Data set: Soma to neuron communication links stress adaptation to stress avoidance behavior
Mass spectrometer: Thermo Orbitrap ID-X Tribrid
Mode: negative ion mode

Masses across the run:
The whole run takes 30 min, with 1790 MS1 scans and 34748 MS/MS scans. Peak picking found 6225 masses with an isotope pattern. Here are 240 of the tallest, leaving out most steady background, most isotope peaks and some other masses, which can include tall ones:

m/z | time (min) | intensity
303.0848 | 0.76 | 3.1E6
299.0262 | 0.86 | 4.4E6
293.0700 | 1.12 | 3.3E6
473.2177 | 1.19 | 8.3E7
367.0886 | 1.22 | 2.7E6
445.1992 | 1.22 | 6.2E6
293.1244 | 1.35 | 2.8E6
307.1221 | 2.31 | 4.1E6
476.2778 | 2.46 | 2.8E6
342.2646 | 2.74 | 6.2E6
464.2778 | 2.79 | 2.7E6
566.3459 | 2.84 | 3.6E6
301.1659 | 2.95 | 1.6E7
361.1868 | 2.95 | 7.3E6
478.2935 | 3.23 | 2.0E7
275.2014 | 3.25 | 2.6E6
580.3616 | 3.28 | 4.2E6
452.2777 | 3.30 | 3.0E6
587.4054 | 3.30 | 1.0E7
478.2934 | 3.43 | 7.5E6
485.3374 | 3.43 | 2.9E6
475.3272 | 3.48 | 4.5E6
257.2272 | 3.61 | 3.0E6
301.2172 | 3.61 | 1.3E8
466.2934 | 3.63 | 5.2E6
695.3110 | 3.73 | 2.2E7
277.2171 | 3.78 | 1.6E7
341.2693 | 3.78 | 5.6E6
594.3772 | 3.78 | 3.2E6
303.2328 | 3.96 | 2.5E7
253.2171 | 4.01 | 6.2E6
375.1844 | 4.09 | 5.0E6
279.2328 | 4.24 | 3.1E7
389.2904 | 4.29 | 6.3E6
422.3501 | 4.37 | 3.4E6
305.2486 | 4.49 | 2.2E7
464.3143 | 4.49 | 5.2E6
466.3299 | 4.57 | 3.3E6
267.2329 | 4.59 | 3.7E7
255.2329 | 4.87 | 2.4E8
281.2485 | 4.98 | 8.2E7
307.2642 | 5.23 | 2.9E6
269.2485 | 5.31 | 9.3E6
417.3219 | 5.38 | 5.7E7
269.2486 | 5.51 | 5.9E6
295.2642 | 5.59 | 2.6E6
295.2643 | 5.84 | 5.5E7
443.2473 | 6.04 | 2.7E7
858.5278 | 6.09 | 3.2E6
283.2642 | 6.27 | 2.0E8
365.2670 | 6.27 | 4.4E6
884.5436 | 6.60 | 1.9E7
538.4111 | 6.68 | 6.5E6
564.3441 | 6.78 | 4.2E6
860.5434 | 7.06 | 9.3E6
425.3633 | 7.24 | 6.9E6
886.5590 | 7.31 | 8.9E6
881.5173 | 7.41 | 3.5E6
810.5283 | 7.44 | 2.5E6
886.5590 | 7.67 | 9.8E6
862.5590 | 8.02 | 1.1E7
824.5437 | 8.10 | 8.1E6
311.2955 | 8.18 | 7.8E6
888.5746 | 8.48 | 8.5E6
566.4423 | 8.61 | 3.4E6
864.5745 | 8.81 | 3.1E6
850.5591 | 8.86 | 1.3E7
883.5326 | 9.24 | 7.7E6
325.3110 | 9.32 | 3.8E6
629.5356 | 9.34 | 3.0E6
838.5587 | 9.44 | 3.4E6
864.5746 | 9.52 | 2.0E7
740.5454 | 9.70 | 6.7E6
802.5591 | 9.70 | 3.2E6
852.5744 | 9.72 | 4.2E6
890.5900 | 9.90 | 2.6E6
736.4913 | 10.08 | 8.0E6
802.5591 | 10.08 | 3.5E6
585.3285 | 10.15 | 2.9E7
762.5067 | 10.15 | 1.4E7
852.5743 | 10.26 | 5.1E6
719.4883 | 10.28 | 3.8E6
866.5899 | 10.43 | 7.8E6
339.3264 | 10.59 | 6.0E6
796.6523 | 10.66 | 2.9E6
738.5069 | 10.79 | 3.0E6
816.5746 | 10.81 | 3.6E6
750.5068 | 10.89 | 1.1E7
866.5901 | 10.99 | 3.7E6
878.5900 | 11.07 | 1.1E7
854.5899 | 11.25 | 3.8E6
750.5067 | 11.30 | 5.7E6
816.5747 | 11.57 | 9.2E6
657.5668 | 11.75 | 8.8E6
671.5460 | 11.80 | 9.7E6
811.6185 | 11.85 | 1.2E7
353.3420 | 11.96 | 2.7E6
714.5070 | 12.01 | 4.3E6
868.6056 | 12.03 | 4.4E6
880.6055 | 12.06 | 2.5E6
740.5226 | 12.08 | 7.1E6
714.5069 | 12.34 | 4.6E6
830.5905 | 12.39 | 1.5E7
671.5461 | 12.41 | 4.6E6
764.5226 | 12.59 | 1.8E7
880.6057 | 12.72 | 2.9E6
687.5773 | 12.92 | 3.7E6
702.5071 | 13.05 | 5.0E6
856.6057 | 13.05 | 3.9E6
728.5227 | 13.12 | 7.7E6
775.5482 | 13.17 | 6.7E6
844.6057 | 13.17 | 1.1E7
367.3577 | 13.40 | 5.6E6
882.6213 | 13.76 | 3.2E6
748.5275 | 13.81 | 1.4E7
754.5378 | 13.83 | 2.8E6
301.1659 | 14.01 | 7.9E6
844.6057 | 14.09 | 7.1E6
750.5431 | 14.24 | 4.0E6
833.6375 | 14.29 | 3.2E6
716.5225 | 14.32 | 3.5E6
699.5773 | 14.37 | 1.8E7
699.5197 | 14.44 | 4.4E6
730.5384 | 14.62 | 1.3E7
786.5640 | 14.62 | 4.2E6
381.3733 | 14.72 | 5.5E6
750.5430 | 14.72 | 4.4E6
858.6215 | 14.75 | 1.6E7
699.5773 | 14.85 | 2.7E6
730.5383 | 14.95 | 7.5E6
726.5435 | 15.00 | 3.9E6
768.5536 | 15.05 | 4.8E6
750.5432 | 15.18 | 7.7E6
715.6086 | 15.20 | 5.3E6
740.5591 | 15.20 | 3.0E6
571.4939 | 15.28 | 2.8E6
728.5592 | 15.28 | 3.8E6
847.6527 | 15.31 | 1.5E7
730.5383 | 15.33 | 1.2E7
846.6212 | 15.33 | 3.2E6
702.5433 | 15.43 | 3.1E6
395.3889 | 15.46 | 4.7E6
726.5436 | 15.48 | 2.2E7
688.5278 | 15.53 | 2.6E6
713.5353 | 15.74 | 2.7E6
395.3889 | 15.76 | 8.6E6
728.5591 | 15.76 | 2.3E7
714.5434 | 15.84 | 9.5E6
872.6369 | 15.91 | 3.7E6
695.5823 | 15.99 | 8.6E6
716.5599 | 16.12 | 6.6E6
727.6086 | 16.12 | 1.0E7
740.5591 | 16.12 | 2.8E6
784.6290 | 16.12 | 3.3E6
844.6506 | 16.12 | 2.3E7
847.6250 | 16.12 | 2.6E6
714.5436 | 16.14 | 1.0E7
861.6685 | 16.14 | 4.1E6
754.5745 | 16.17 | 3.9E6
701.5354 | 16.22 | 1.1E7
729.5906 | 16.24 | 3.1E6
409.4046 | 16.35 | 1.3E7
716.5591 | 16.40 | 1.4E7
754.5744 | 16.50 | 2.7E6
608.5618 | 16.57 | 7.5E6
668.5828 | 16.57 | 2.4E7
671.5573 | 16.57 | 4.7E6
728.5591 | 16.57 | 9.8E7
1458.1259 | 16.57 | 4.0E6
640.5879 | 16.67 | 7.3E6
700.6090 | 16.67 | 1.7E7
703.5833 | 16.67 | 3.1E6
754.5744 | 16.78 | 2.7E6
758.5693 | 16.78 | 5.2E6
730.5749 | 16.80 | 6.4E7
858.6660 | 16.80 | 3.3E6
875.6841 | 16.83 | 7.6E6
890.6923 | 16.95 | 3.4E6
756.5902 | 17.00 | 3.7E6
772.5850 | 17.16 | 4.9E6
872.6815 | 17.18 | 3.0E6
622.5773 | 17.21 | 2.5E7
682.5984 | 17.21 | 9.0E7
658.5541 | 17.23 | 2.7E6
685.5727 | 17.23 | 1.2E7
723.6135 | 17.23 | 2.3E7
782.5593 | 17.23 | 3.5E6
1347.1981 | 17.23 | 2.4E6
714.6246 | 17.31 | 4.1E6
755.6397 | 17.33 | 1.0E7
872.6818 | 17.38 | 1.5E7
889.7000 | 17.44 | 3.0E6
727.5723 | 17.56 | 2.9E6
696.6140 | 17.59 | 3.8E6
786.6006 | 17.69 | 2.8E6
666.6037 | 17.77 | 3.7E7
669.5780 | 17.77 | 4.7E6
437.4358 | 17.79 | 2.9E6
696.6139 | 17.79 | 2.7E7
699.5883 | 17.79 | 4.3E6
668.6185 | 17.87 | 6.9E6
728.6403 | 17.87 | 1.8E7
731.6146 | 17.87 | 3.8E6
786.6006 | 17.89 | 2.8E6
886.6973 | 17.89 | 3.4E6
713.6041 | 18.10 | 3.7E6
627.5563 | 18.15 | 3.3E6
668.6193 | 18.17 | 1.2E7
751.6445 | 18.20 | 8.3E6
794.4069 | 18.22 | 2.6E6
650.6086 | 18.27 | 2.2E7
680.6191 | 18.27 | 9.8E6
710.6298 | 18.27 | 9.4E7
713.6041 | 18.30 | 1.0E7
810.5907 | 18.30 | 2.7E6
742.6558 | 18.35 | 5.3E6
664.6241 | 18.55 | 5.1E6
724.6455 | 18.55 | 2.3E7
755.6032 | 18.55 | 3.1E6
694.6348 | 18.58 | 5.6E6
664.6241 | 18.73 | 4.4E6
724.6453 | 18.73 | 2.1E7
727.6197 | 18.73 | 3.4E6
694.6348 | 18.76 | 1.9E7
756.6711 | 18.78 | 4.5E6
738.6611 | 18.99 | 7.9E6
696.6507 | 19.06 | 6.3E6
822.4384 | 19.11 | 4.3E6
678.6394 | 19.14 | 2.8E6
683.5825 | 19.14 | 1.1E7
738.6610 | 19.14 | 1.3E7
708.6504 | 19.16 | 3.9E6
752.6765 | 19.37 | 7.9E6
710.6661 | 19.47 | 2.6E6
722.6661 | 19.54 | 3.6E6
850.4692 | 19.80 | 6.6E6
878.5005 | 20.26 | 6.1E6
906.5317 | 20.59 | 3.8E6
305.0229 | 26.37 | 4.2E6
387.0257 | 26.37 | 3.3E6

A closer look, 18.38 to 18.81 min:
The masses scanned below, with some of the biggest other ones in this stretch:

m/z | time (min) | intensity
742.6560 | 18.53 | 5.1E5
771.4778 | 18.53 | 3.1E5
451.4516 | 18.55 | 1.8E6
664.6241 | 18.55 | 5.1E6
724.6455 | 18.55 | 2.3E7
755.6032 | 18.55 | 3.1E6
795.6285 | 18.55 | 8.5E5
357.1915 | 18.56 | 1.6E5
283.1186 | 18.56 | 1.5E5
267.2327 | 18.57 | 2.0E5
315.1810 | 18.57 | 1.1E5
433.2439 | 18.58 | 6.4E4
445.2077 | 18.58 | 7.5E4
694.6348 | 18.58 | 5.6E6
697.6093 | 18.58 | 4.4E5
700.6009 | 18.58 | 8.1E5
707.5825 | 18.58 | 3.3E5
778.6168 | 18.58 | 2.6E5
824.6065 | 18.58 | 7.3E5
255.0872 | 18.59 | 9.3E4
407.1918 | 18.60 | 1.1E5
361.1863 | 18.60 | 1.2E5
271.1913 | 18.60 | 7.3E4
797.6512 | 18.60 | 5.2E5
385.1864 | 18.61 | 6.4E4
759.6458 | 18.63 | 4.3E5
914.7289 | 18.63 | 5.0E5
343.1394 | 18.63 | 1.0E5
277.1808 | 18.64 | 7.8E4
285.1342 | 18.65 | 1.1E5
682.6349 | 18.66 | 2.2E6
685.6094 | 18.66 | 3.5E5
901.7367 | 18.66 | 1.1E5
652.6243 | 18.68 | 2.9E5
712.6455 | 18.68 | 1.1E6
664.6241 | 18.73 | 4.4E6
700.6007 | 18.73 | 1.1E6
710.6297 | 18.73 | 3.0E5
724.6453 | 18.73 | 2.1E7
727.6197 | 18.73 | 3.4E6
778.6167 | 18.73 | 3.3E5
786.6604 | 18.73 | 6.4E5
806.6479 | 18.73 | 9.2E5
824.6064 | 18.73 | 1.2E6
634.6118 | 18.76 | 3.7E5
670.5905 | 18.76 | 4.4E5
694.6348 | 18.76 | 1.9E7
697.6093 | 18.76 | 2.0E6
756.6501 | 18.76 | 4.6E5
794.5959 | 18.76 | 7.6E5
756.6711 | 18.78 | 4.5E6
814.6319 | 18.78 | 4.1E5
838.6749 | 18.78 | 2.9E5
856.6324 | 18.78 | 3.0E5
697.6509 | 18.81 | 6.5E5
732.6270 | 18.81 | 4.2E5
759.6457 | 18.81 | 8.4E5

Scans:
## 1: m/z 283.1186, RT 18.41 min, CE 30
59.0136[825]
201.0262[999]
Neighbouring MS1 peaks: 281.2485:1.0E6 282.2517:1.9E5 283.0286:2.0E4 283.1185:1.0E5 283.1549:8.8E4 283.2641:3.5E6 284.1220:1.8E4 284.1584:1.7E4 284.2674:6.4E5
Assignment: Ion formula probably C14H19O6-. Another ion of the same compound would help confirm this. The spectrum may be mixed.

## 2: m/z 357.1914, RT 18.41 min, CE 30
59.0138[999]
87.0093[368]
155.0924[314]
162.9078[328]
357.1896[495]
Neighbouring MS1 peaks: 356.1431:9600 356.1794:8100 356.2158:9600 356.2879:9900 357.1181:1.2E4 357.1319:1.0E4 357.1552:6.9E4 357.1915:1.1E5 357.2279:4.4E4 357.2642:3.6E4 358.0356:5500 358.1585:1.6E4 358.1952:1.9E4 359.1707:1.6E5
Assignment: Ion formula C18H29O7-; adduct and structure open. Estimated probability 0.94.
Peak assignments:
m/z 357.1896 precursor
m/z 87.0093 C3H3O3-
m/z 59.0138 C2H3O2-

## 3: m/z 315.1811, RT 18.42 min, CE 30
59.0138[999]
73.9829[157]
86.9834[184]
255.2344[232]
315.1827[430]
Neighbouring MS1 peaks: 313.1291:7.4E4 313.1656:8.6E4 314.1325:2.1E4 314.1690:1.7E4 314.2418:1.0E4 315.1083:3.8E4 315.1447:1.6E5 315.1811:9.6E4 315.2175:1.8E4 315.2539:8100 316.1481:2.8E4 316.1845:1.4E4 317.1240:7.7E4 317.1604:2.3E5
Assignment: Ion formula probably C16H27O6-. Estimated probability 0.53. The spectrum may be mixed.
Peak assignments:
m/z 315.1827 precursor
m/z 59.0138 C2H3O2-

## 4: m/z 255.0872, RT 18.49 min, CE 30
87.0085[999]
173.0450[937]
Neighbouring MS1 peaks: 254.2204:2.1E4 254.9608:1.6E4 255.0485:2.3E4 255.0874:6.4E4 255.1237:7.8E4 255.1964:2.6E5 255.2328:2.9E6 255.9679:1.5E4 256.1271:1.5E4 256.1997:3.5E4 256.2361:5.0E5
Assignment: Ion formula C12H15O6-; adduct and structure open. Estimated probability 0.97.
Peak assignments:
m/z 173.0450 C7H9O5- (loss of C5H6O)
m/z 87.0085 C3H3O3- (loss of C9H12O3)

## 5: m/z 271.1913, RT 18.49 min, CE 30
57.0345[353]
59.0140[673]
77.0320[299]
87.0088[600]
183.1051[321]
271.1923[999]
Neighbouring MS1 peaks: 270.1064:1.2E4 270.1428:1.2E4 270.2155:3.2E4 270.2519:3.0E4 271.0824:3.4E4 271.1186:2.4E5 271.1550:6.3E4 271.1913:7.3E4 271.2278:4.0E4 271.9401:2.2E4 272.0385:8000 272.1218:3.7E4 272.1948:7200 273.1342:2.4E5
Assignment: Ion formula C15H27O4-; adduct and structure open. Estimated probability 0.97.
Peak assignments:
m/z 271.1923 precursor
m/z 87.0088 C3H3O3- (loss of C12H24O)
m/z 59.0140 C2H3O2-
m/z 57.0345 C3H5O-

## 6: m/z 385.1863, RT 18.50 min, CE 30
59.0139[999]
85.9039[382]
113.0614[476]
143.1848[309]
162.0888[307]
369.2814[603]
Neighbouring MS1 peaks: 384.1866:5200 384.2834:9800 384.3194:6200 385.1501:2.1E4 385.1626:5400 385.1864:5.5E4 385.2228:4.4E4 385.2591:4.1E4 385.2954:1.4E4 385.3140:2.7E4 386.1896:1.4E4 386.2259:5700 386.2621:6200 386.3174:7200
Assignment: Ion formula C19H29O8-; adduct and structure open. Another ion of the same compound would help confirm this. Estimated probability 0.96.
Peak assignments:
m/z 113.0614 C6H9O2-
m/z 59.0139 C2H3O2-

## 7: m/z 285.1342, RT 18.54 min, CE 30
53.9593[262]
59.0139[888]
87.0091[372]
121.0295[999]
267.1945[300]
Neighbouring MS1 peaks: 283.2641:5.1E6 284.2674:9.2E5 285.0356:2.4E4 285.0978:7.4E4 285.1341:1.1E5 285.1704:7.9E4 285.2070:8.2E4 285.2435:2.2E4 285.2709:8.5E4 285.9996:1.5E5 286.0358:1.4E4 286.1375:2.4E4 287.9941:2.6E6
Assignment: Ion formula probably C14H21O6-. Estimated probability 0.57. The spectrum may be mixed.
Peak assignments:
m/z 121.0295 C7H5O2- (loss of C7H16O4)
m/z 87.0091 C3H3O3- (loss of C11H18O3)
m/z 59.0139 C2H3O2-

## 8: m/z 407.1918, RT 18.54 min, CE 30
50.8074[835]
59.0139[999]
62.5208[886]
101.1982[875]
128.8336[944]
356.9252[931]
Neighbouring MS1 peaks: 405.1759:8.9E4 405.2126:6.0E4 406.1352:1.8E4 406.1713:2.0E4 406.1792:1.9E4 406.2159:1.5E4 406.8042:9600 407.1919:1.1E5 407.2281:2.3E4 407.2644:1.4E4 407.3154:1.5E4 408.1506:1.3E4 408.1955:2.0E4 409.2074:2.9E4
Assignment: Ion formula probably C18H31O10-. Some main peaks are unassigned, so the spectrum may be mixed.

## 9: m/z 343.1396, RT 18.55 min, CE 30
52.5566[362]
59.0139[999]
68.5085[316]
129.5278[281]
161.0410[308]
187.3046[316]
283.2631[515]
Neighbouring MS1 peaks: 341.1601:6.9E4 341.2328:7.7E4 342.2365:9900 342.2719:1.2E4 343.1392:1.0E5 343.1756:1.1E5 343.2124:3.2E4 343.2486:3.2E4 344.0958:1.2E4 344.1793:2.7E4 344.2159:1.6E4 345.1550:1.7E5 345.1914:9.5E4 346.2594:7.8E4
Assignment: Ion formula C16H23O8-; adduct and structure open. A better scan would help confirm this. Some main peaks are unassigned, so the spectrum may be mixed. The spectrum may be mixed.

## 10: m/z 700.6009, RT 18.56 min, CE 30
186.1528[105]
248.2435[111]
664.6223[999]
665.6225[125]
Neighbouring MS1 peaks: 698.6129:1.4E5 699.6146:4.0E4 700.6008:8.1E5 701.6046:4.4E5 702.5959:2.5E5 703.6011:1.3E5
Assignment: Ion formula C42H83ClNO4-; adduct and structure open. Another ion of the same compound would help confirm this.

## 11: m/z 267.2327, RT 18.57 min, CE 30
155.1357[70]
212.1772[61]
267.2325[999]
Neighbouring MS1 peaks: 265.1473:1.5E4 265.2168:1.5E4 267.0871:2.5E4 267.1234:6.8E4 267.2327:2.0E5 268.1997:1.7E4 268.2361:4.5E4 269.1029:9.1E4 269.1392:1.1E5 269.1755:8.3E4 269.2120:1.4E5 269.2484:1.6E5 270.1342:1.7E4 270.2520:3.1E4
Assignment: Ion formula C17H31O2-; adduct and structure open. A better scan would help confirm this.

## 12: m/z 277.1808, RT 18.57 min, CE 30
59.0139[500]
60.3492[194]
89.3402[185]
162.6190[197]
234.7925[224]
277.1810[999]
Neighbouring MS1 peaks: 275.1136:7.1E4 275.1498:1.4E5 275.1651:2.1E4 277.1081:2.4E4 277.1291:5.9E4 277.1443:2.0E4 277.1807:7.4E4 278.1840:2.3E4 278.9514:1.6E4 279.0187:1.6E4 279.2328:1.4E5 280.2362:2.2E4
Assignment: Ion formula probably C17H25O3-. A better scan would help confirm this. The spectrum may be mixed.

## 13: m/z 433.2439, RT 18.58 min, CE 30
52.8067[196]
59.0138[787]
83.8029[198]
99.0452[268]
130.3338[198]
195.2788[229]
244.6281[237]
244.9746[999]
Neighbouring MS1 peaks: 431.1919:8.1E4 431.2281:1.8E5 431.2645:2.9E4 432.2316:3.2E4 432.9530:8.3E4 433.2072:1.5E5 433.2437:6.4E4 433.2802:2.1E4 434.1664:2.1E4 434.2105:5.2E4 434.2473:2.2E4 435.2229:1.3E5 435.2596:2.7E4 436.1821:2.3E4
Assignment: Ion formula probably C21H37O9-. Another ion of the same compound would help confirm this. Some main peaks are unassigned, so the spectrum may be mixed. The spectrum may be mixed.

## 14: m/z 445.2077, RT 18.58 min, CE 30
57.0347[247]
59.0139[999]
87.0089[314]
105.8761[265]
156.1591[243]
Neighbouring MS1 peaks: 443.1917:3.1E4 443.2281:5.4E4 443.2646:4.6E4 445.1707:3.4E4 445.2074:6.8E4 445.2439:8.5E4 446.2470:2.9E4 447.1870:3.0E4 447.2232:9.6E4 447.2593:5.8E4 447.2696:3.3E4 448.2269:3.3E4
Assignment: Ion formula C21H33O10-; adduct and structure open. A better scan would help confirm this. Estimated probability 0.93. The spectrum may be mixed.
Peak assignments:
m/z 87.0089 C3H3O3-
m/z 59.0139 C2H3O2-
m/z 57.0347 C3H5O-

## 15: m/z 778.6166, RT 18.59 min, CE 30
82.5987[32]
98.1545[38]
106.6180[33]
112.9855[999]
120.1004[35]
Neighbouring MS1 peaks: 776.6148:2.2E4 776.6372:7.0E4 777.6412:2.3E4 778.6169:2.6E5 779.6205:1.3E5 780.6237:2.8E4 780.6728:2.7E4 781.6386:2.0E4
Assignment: Comes out with scan 10, and together they fit one molecule, C42H83NO4, as [M+Cl]- there and [M+CF3COO]- here. Probably Cer 42:1;O3, C42H83NO4, as [M+CF3COO]-. Another ion of the same compound would help confirm this. Estimated probability 0.76.
Peak assignments:
m/z 112.9855 C2F3O2-

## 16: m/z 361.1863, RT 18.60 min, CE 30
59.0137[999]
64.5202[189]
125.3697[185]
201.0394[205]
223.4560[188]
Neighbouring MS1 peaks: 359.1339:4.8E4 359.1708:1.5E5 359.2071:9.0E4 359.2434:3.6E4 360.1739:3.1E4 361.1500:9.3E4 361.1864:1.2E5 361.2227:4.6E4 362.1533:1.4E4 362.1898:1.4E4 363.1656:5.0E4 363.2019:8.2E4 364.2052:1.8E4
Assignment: Ion formula C17H29O8-; adduct and structure open. A better scan would help confirm this. Estimated probability 0.97. The spectrum may be mixed.
Peak assignments:
m/z 59.0137 C2H3O2-

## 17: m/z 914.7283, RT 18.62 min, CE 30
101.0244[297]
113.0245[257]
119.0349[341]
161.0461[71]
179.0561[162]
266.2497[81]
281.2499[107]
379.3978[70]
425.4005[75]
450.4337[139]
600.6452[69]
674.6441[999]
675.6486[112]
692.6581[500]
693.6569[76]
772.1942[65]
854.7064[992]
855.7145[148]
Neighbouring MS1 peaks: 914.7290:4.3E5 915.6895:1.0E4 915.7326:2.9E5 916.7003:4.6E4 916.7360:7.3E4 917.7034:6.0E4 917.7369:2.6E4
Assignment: C52H100NO11-; most likely C50H97NO9 as [M+CH3COO]-. No structure assigned. Estimated probability 0.98. Likely class: Sphingolipids.
Peak assignments:
m/z 854.7064 C50H96NO9- (loss of C2H4O2)
m/z 674.6441 C44H84NO3-
m/z 600.6452 C42H82N-
m/z 425.4005 C27H53O3-
m/z 266.2497 C17H32NO-
m/z 179.0561 C6H11O6-
m/z 161.0461 C6H9O5-
m/z 119.0349 C4H7O4-
m/z 113.0245 C5H5O3-
m/z 101.0244 C4H5O3-

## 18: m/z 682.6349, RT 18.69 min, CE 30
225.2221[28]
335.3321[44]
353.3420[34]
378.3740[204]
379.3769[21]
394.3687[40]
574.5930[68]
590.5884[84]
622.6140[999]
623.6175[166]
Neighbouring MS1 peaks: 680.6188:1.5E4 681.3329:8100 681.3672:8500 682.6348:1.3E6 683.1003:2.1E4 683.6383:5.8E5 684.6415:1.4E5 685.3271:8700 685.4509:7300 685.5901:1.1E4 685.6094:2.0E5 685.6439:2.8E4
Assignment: Lipid Cer 40:0;O2 (C40H81NO3, [M+CH3COO]-); chains and positions are not fixed. Estimated probability 0.96.
Peak assignments:
m/z 622.6140 C40H80NO3- (loss of C2H4O2)
m/z 590.5884 C39H76NO2- (loss of C3H8O3)
m/z 574.5930 C39H76NO- (loss of C3H8O4)
m/z 394.3687 C25H48NO2-
m/z 378.3740 C25H48NO-
m/z 335.3321 C23H43O-

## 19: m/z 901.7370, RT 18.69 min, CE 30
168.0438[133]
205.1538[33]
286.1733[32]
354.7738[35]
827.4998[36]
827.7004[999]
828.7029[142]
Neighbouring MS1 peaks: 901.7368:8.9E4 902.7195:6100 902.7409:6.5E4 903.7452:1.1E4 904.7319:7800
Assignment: Lipid SM 44:1;O2 (C49H99N2O6P, [M+CH3COO]-); chains and positions are not fixed. Estimated probability 0.98.
Peak assignments:
m/z 827.7004 C48H96N2O6P- (loss of C3H6O2)
m/z 168.0438 C4H11NO4P-

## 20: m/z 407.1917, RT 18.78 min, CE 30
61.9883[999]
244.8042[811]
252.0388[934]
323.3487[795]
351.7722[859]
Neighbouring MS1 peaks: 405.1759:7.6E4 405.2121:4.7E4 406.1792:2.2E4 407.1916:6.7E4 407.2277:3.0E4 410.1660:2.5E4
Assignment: Ion formula probably C18H31O10-. A better scan would help confirm this. Some main peaks are unassigned, so the spectrum may be mixed.

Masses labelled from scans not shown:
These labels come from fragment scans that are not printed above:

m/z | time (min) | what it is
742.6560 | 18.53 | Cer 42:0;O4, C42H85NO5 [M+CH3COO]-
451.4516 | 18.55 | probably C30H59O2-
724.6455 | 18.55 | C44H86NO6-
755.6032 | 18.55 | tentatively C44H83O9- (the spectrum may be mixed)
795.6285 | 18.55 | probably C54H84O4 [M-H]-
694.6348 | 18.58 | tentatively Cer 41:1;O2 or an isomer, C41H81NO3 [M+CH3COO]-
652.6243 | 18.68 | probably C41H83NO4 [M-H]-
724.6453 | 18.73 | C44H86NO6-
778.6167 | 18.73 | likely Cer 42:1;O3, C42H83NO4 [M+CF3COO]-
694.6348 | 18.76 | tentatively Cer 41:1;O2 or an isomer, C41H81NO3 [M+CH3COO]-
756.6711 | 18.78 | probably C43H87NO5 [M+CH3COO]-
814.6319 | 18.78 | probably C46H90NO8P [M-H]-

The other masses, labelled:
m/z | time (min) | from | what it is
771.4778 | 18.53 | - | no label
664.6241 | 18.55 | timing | probably [M-H]- of the molecule that gives 778.6168 (likely Cer 42:1;O3)
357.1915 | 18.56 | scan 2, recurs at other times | C18H29O7- (perhaps background, or a peak's tail)
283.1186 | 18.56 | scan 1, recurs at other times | tentatively C14H19O6- (the spectrum may be mixed) (perhaps background, or a peak's tail)
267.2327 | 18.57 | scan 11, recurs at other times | probably C17H31O2- (perhaps background, or a peak's tail)
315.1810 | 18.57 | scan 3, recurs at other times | tentatively C16H27O6- (the spectrum may be mixed) (perhaps background, or a peak's tail)
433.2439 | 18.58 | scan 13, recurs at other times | tentatively C21H37O9- (the spectrum may be mixed) (perhaps background, or a peak's tail)
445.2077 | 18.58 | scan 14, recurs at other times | probably C21H33O10- (the spectrum may be mixed) (perhaps background, or a peak's tail)
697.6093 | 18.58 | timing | probably [M+NO3]- of the molecule that gives 694.6348 (tentatively Cer 41:1;O2 or an isomer)
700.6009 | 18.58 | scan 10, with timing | probably [M+Cl]- of the molecule that gives 778.6168 (likely Cer 42:1;O3)
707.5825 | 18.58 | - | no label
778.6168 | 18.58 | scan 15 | likely Cer 42:1;O3, C42H83NO4 [M+CF3COO]-
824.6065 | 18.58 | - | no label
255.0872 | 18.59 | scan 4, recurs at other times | C12H15O6- (perhaps background, or a peak's tail)
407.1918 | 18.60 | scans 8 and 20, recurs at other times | tentatively C18H31O10- (the spectrum may be mixed) (perhaps background, or a peak's tail)
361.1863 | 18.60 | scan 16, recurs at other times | probably C17H29O8- (the spectrum may be mixed) (perhaps background, or a peak's tail)
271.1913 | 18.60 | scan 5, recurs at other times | C15H27O4- (perhaps background, or a peak's tail)
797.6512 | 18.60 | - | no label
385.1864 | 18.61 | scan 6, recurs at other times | probably C19H29O8- (perhaps background, or a peak's tail)
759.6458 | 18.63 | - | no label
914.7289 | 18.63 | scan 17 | probably C50H97NO9 [M+CH3COO]-
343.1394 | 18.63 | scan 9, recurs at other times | probably C16H23O8- (the spectrum may be mixed) (perhaps background, or a peak's tail)
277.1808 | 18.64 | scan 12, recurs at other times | tentatively C17H25O3- (the spectrum may be mixed) (perhaps background, or a peak's tail)
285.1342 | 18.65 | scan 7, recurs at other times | tentatively C14H21O6- (the spectrum may be mixed) (perhaps background, or a peak's tail)
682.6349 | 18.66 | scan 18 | Cer 40:0;O2, C40H81NO3 [M+CH3COO]-
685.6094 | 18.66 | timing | probably [M+NO3]- of the molecule that gives 682.6349 (Cer 40:0;O2)
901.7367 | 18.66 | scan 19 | SM 44:1;O2, C49H99N2O6P [M+CH3COO]-
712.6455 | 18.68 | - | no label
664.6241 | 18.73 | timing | probably [M-H]- of the molecule that gives 778.6167 (likely Cer 42:1;O3)
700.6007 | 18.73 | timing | probably [M+Cl]- of the molecule that gives 778.6167 (likely Cer 42:1;O3)
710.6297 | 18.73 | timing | probably [M+HCOO]- of the molecule that gives 778.6167 (likely Cer 42:1;O3)
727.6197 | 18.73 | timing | probably [M+NO3]- of the molecule that gives 778.6167 (likely Cer 42:1;O3)
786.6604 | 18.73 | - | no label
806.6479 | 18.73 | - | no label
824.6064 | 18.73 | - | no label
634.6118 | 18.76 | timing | probably [M-H]- of the molecule that gives 694.6348 (tentatively Cer 41:1;O2 or an isomer)
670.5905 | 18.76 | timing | probably [M+Cl]- of the molecule that gives 694.6348 (tentatively Cer 41:1;O2 or an isomer)
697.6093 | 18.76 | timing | probably [M+NO3]- of the molecule that gives 694.6348 (tentatively Cer 41:1;O2 or an isomer)
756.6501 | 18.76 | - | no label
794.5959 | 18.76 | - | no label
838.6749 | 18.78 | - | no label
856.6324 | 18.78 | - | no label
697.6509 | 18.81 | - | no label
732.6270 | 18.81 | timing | probably [M+Cl]- of the molecule that gives 756.6711 (C43H87NO5)
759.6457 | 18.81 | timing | probably [M+NO3]- of the molecule that gives 756.6711 (C43H87NO5)

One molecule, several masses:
- At 18.58 min, 3 masses probably come from one molecule, likely Cer 42:1;O3 (C42H83NO4): 778.6168 [M+CF3COO]-, 664.6241 [M-H]- and 700.6009 [M+Cl]-.
- At 18.58 min, 2 masses probably come from one molecule, tentatively Cer 41:1;O2 or an isomer (C41H81NO3): 694.6348 [M+CH3COO]- and 697.6093 [M+NO3]-.
- At 18.66 min, 2 masses probably come from one molecule, Cer 40:0;O2 (C40H81NO3): 682.6349 [M+CH3COO]- and 685.6094 [M+NO3]-.
- At 18.73 min, 5 masses probably come from one molecule, likely Cer 42:1;O3 (C42H83NO4): 778.6167 [M+CF3COO]-, 664.6241 [M-H]-, 710.6297 [M+HCOO]-, 700.6007 [M+Cl]- and 727.6197 [M+NO3]-.
- At 18.76 min, 4 masses probably come from one molecule, tentatively Cer 41:1;O2 or an isomer (C41H81NO3): 694.6348 [M+CH3COO]-, 634.6118 [M-H]-, 670.5905 [M+Cl]- and 697.6093 [M+NO3]-.
- At 18.78 min, 3 masses probably come from one molecule, C43H87NO5: 756.6711 [M+CH3COO]-, 732.6270 [M+Cl]- and 759.6457 [M+NO3]-.